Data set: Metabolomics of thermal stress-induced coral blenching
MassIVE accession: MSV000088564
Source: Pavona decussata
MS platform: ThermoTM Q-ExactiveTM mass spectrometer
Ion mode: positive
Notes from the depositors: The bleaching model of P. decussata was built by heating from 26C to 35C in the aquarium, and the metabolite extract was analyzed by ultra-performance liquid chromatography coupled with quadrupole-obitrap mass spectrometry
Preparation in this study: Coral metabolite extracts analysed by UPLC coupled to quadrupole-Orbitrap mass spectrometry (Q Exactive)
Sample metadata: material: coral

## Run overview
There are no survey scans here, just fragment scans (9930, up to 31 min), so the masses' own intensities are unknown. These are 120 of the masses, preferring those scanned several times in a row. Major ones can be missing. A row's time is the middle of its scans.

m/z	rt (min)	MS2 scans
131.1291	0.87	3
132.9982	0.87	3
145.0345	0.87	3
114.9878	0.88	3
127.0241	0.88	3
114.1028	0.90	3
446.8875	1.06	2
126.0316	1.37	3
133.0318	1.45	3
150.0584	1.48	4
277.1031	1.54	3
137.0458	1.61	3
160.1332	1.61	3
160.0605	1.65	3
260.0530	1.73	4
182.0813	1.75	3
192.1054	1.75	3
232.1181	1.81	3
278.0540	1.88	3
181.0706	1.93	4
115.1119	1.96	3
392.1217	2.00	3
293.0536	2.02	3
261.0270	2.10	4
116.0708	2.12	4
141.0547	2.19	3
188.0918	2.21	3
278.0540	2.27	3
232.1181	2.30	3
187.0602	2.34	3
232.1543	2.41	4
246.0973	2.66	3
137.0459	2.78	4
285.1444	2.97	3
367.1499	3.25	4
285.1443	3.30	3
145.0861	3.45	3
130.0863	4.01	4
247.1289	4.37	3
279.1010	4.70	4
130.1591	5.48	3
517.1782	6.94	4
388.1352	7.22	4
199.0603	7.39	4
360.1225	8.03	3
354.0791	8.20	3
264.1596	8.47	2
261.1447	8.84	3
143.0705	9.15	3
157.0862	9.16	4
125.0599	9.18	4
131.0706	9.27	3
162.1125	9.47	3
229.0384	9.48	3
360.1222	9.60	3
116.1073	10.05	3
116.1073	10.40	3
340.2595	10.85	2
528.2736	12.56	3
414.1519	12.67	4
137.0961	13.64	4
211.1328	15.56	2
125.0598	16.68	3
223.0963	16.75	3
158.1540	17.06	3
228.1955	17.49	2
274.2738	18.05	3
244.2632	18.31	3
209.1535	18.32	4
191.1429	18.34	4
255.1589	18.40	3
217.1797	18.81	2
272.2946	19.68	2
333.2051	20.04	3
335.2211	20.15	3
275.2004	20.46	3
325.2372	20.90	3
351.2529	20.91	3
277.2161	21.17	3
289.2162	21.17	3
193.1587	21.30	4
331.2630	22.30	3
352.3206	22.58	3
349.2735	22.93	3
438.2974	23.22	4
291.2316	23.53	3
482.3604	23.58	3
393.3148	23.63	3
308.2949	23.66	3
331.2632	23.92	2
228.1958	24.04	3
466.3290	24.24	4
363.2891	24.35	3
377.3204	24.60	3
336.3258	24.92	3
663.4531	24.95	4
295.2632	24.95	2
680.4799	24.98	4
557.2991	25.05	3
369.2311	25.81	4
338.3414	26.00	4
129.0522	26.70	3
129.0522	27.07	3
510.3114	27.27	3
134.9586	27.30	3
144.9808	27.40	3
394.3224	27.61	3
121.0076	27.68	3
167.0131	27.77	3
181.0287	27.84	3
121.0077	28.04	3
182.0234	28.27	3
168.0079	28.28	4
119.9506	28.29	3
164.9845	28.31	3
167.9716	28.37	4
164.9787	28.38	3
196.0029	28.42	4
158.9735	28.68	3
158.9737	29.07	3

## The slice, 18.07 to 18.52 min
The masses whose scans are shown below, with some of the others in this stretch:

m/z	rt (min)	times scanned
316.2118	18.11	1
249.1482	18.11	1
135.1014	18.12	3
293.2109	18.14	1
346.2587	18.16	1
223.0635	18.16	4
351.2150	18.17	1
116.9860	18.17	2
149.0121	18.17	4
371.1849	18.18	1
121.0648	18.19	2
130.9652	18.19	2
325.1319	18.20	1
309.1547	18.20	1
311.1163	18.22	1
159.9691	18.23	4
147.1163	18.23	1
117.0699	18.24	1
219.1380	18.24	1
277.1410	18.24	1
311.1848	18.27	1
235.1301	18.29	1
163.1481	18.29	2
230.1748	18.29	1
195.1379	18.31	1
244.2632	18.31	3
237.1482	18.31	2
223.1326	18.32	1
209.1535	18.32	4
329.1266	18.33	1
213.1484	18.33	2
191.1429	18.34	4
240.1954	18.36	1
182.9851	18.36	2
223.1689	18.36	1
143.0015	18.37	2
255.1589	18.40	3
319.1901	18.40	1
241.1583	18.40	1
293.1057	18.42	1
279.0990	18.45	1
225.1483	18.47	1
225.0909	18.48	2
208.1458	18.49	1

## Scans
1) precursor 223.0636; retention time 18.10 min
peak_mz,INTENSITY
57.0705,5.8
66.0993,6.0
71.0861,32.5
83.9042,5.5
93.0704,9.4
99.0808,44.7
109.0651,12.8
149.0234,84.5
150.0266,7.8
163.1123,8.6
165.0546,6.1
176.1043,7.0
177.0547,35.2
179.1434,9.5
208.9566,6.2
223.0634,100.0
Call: Likely calcium adduct ion: CaC10H15O3+. This scan alone may not settle the call.

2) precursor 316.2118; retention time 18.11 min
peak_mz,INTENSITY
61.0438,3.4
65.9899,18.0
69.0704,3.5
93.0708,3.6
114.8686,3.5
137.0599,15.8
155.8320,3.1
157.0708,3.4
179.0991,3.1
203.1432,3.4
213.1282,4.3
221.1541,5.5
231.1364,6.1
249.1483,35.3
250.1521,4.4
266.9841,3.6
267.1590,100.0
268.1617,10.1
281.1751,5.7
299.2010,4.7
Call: Ion C16H30NO5+, likely [M+NH4]+ of C16H26O5; structure open.
Assigned peaks: 137.0599 = C8H9O2+; 213.1282 = C15H17O+; 221.1541 = C14H21O2+; 249.1483 = C15H21O3+; 267.1590 = C15H23O4+; 281.1751 = C16H25O4+ loss of H2O + NH3

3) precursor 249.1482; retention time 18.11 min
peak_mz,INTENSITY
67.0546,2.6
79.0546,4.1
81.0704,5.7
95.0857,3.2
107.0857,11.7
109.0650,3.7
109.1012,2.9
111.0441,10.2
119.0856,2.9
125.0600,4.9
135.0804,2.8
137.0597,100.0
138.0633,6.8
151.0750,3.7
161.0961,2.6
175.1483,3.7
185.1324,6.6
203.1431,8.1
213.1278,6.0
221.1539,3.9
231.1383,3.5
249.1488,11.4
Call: Ion formula C15H21O3+; adduct and structure open.
Assigned peaks: 79.0546 = C6H7+ loss of C9H14O3; 81.0704 = C6H9+ loss of C9H12O3; 107.0857 = C8H11+ loss of C7H10O3; 111.0441 = C6H7O2+ loss of C9H14O; 125.0600 = C7H9O2+ loss of C8H12O; 137.0597 = C8H9O2+ loss of C7H12O; 185.1324 = C14H17+ loss of CH2O2 + H2O; 203.1431 = C14H19O+ loss of CH2O2; 213.1278 = C15H17O+ loss of 2 H2O; 249.1488 = C15H21O3+ precursor

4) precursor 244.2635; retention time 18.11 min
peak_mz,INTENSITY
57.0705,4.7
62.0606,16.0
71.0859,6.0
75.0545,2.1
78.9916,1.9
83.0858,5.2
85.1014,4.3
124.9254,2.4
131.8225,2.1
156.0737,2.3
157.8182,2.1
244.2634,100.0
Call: Ion C15H34NO+, likely [M+H]+ of C15H33NO; structure open.
Ranked candidates for C15H33NO [M+H]+: 0.15 2-(tridecan-2-ylamino)ethanol, CCCCCCCCCCCC(C)NCCO; 0.85 something else
Assigned peaks: 57.0705 = C4H9+ loss of C11H25NO; 62.0606 = C2H8NO+ loss of C13H26; 71.0859 = C5H11+ loss of C10H23NO; 83.0858 = C6H11+; 85.1014 = C6H13+ loss of C9H21NO; 244.2634 = C15H34NO+ precursor

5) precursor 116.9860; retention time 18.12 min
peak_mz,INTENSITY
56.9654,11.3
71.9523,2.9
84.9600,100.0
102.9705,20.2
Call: Likely inorganic or metal-containing ion.

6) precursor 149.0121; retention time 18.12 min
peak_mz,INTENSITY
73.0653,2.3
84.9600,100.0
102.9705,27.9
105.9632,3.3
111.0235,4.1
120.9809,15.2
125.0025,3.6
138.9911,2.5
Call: Likely calcium adduct ion: CaC3H9O4+.

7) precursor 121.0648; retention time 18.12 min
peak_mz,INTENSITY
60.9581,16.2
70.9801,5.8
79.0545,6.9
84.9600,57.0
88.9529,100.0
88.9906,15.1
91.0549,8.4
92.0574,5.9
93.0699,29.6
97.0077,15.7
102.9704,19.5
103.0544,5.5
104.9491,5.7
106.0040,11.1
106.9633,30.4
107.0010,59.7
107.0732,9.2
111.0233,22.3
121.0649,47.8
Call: Ion formula C8H9O+; adduct and structure open. May be an in-source fragment. Some main peaks are unassigned, so the spectrum may be mixed.

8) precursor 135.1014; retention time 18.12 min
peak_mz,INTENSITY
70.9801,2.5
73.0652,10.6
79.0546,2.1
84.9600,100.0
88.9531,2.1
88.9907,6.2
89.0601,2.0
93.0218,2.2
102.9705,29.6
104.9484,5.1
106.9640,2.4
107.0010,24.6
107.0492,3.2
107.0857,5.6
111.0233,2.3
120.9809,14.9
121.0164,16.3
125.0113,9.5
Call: Ion formula C6H15O3+; adduct and structure open. Some main peaks are unassigned, so the spectrum may be mixed.

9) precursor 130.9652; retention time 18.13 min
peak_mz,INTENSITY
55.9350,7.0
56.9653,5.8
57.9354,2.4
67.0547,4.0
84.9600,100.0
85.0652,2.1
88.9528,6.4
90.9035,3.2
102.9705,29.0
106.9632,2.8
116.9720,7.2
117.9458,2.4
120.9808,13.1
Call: Likely inorganic or metal-containing ion.

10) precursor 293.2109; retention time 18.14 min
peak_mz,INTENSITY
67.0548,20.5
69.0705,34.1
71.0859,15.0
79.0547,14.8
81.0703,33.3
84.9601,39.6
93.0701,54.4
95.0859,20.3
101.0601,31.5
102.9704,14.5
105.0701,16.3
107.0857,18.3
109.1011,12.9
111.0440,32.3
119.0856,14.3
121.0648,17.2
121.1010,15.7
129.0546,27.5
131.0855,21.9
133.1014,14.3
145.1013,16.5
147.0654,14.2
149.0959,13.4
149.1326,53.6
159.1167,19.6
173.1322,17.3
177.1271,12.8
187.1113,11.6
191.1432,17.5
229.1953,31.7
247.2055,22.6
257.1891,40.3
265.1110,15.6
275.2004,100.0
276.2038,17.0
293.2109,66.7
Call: Ion formula C18H29O3+; adduct and structure open.
Assigned peaks: 67.0548 = C5H7+; 69.0705 = C5H9+; 71.0859 = C5H11+; 79.0547 = C6H7+; 81.0703 = C6H9+; 93.0701 = C7H9+; 95.0859 = C7H11+ loss of C11H18O3; 101.0601 = C5H9O2+ loss of C13H20O; 105.0701 = C8H9+ loss of C10H20O3; 107.0857 = C8H11+ loss of C10H18O3; 109.1011 = C8H13+ loss of C10H16O3; 111.0440 = C6H7O2+ loss of C12H22O; 119.0856 = C9H11+ loss of C9H18O3; 121.0648 = C8H9O+ loss of C10H20O2; 121.1010 = C9H13+ loss of C9H16O3; 129.0546 = C6H9O3+ loss of C12H20; 131.0855 = C10H11+ loss of C8H18O3; 133.1014 = C10H13+ loss of C8H16O3; 145.1013 = C11H13+ loss of C7H16O3; 149.0959 = C10H13O+ loss of C8H16O2; 149.1326 = C11H17+ loss of C7H12O3; 159.1167 = C12H15+ loss of C6H14O3; 173.1322 = C13H17+ loss of C5H12O3; 177.1271 = C12H17O+ loss of C6H12O2; 191.1432 = C13H19O+ loss of C5H10O2; 229.1953 = C17H25+ loss of CH2O2 + H2O; 247.2055 = C17H27O+ loss of CH2O2; 275.2004 = C18H27O2+ loss of H2O; 293.2109 = C18H29O3+ precursor

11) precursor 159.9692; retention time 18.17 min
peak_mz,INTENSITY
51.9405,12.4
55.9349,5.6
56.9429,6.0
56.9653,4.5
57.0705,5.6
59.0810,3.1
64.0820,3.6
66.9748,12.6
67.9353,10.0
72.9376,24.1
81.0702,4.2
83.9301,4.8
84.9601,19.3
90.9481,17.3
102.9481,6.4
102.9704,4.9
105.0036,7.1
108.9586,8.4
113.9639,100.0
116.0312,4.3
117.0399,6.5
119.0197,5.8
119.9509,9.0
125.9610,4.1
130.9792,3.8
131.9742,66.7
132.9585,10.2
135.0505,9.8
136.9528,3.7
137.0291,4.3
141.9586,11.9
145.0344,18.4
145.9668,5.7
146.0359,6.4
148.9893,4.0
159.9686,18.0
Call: Likely inorganic or metal-containing ion.

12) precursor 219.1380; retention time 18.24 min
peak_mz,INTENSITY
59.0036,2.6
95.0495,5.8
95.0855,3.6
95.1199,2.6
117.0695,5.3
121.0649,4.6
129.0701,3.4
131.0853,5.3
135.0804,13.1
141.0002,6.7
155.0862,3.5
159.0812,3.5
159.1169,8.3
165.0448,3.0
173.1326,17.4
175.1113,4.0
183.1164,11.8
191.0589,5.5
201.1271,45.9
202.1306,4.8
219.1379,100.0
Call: Ion formula C14H19O2+; adduct and structure open.
Assigned peaks: 95.0495 = C6H7O+ loss of C8H12O; 95.0855 = C7H11+ loss of C7H8O2; 117.0695 = C9H9+ loss of C5H10O2; 121.0649 = C8H9O+ loss of C6H10O; 129.0701 = C10H9+ loss of C4H10O2; 131.0853 = C10H11+ loss of C4H8O2; 135.0804 = C9H11O+ loss of C5H8O; 155.0862 = C12H11+; 159.0812 = C11H11O+ loss of C3H8O; 159.1169 = C12H15+ loss of C2H4O2; 173.1326 = C13H17+ loss of CH2O2; 175.1113 = C12H15O+ loss of C2H4O; 183.1164 = C14H15+ loss of 2 H2O; 201.1271 = C14H17O+ loss of H2O; 219.1379 = C14H19O2+ precursor

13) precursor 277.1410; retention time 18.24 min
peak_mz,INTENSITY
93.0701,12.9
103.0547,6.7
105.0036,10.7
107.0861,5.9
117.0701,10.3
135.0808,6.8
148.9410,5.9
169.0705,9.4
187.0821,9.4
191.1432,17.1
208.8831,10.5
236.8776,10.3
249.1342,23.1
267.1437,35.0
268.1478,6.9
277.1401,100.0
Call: Ion formula C14H22NaO4+; adduct and structure open. Another ion of the same compound would help confirm this.

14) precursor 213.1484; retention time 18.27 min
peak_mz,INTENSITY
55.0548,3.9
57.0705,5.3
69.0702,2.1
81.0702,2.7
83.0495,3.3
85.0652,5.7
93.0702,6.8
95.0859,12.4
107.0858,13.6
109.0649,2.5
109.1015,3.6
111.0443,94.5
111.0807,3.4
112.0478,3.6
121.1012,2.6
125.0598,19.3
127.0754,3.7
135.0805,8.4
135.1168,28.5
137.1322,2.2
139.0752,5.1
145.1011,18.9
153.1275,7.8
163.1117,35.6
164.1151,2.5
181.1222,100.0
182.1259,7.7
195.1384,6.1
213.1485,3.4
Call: Ion formula C12H21O3+; adduct and structure open.
Assigned peaks: 57.0705 = C4H9+ loss of C8H12O3; 85.0652 = C5H9O+ loss of C7H12O2; 93.0702 = C7H9+ loss of C5H12O3; 95.0859 = C7H11+ loss of C5H10O3; 107.0858 = C8H11+ loss of C4H10O3; 111.0443 = C6H7O2+ loss of C6H14O; 125.0598 = C7H9O2+ loss of C5H12O; 135.0805 = C9H11O+; 135.1168 = C10H15+ loss of C2H6O3; 139.0752 = C8H11O2+ loss of C4H10O; 145.1011 = C11H13+; 153.1275 = C10H17O+ loss of C2H4O2; 163.1117 = C11H15O+; 181.1222 = C11H17O2+ loss of CH4O; 195.1384 = C12H19O2+ loss of H2O; 213.1485 = C12H21O3+ precursor

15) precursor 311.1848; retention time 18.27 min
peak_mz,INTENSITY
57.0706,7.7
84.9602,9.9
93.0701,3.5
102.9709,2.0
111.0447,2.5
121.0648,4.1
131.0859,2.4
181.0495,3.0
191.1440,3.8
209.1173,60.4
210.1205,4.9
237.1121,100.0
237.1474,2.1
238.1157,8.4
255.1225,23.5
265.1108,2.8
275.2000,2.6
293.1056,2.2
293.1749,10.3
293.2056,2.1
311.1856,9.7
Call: Ion formula probably C17H27O5+.
Assigned peaks: 57.0706 = C4H9+; 121.0648 = C8H9O+ loss of C9H18O4; 209.1173 = C12H17O3+ loss of C5H10O2; 237.1121 = C13H17O4+ loss of C4H10O; 255.1225 = C13H19O5+ loss of C4H8; 293.1749 = C17H25O4+ loss of H2O; 311.1856 = C17H27O5+ precursor

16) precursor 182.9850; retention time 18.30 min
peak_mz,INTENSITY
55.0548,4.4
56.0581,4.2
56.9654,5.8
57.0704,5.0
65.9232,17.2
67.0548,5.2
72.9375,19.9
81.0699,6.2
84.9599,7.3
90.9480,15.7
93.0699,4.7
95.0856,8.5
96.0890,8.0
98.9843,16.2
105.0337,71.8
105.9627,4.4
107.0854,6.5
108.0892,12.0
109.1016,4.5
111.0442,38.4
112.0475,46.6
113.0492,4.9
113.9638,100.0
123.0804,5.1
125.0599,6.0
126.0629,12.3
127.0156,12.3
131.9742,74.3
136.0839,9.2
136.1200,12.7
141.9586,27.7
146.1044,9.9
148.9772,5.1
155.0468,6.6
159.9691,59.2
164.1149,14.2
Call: Likely inorganic or metal-containing ion. This scan alone may not settle the call.

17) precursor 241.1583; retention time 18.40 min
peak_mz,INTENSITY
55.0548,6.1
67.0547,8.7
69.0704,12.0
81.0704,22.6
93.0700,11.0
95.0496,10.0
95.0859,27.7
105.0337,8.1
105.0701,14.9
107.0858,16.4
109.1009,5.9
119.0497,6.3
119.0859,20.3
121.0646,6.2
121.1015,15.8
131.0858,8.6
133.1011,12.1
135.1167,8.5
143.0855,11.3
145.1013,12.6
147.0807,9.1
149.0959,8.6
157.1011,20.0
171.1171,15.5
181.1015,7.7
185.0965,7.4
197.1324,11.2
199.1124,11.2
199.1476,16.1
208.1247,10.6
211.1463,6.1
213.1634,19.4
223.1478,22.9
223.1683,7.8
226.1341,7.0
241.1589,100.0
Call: Ion formula probably C17H21O+. This scan alone may not settle the call.
Assigned peaks: 55.0548 = C4H7+ loss of C13H14O; 67.0547 = C5H7+ loss of C12H14O; 69.0704 = C5H9+ loss of C12H12O; 81.0704 = C6H9+ loss of C11H12O; 93.0700 = C7H9+ loss of C10H12O; 95.0496 = C6H7O+ loss of C11H14; 95.0859 = C7H11+ loss of C10H10O; 105.0337 = C7H5O+ loss of C10H16; 105.0701 = C8H9+ loss of C9H12O; 107.0858 = C8H11+ loss of C9H10O; 109.1009 = C8H13+ loss of C9H8O; 119.0497 = C8H7O+ loss of C9H14; 119.0859 = C9H11+ loss of C8H10O; 121.0646 = C8H9O+ loss of C9H12; 121.1015 = C9H13+ loss of C8H8O; 131.0858 = C10H11+ loss of C7H10O; 133.1011 = C10H13+ loss of C7H8O; 135.1167 = C10H15+ loss of C7H6O; 143.0855 = C11H11+ loss of C6H10O; 145.1013 = C11H13+ loss of C6H8O; 147.0807 = C10H11O+ loss of C7H10; 149.0959 = C10H13O+ loss of C7H8; 157.1011 = C12H13+ loss of C5H8O; 171.1171 = C13H15+ loss of C4H6O; 181.1015 = C14H13+ loss of C3H8O; 185.0965 = C13H13O+ loss of C4H8; 197.1324 = C15H17+ loss of C2H4O; 199.1124 = C14H15O+ loss of C3H6; 199.1476 = C15H19+ loss of C2H2O; 208.1247 = C16H16+•; 213.1634 = C16H21+ loss of CO; 223.1478 = C17H19+ loss of H2O; 241.1589 = C17H21O+ precursor

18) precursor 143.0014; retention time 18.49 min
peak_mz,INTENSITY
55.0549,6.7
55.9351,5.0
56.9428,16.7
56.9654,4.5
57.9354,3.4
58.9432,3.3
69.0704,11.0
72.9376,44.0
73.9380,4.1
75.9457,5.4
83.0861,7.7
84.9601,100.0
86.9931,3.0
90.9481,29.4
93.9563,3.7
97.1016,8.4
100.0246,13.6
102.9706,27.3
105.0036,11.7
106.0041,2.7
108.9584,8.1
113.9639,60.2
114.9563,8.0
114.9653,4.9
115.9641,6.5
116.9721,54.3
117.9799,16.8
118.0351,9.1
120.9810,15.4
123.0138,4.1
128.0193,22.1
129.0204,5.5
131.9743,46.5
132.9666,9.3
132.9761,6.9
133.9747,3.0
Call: Likely inorganic or metal-containing ion.

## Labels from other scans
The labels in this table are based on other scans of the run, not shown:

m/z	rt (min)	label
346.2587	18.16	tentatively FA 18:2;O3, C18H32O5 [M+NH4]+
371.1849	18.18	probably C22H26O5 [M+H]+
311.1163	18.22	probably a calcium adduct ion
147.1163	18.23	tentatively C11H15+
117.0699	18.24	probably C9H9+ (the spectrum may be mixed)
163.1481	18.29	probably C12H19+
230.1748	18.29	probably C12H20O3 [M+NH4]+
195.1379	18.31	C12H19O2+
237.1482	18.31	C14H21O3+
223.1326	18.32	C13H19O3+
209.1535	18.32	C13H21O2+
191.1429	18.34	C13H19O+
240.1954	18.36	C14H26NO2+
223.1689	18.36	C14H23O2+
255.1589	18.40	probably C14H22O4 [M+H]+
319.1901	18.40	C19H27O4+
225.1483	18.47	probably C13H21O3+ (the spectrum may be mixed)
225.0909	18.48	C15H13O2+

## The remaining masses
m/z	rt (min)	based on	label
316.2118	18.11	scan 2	probably C16H26O5 [M+NH4]+
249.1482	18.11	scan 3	C15H21O3+
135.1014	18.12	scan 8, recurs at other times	probably C6H15O3+ (the spectrum may be mixed) (perhaps background, or a peak's tail)
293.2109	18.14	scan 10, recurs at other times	C18H29O3+ (perhaps background, or a peak's tail)
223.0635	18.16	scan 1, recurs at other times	probably a calcium adduct ion (perhaps background, or a peak's tail)
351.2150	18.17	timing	probably [M+Na]+ of the molecule that gives 346.2587 (tentatively FA 18:2;O3)
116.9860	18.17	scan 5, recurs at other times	probably an inorganic or metal-containing ion (perhaps background, or a peak's tail)
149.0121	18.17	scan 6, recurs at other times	probably a calcium adduct ion (perhaps background, or a peak's tail)
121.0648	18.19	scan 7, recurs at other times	probably C8H9O+ (the spectrum may be mixed) (perhaps background, or a peak's tail)
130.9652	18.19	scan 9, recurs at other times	probably an inorganic or metal-containing ion (perhaps background, or a peak's tail)
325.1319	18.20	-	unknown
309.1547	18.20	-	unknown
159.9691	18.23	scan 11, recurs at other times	probably an inorganic or metal-containing ion (perhaps background, or a peak's tail)
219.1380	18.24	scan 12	C14H19O2+
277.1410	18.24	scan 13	probably C14H22NaO4+
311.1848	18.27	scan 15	tentatively C17H27O5+
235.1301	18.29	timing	probably [M+Na]+ of the molecule that gives 230.1748 (C12H20O3)
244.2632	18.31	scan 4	probably C15H33NO [M+H]+
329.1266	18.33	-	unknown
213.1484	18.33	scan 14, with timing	probably [M+H]+ of the molecule that gives 230.1748 (C12H20O3)
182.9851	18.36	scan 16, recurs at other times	probably an inorganic or metal-containing ion (perhaps background, or a peak's tail)
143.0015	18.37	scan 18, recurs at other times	probably an inorganic or metal-containing ion (perhaps background, or a peak's tail)
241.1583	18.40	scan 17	tentatively C17H21O+
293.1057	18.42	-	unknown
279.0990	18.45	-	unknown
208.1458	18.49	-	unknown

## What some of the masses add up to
- At 18.16 min, 2 masses probably come from one molecule, tentatively FA 18:2;O3 (C18H32O5): 346.2587 [M+NH4]+ and 351.2150 [M+Na]+.
- At 18.29 min, 3 masses probably come from one molecule, C12H20O3: 230.1748 [M+NH4]+, 213.1484 [M+H]+ and 235.1301 [M+Na]+.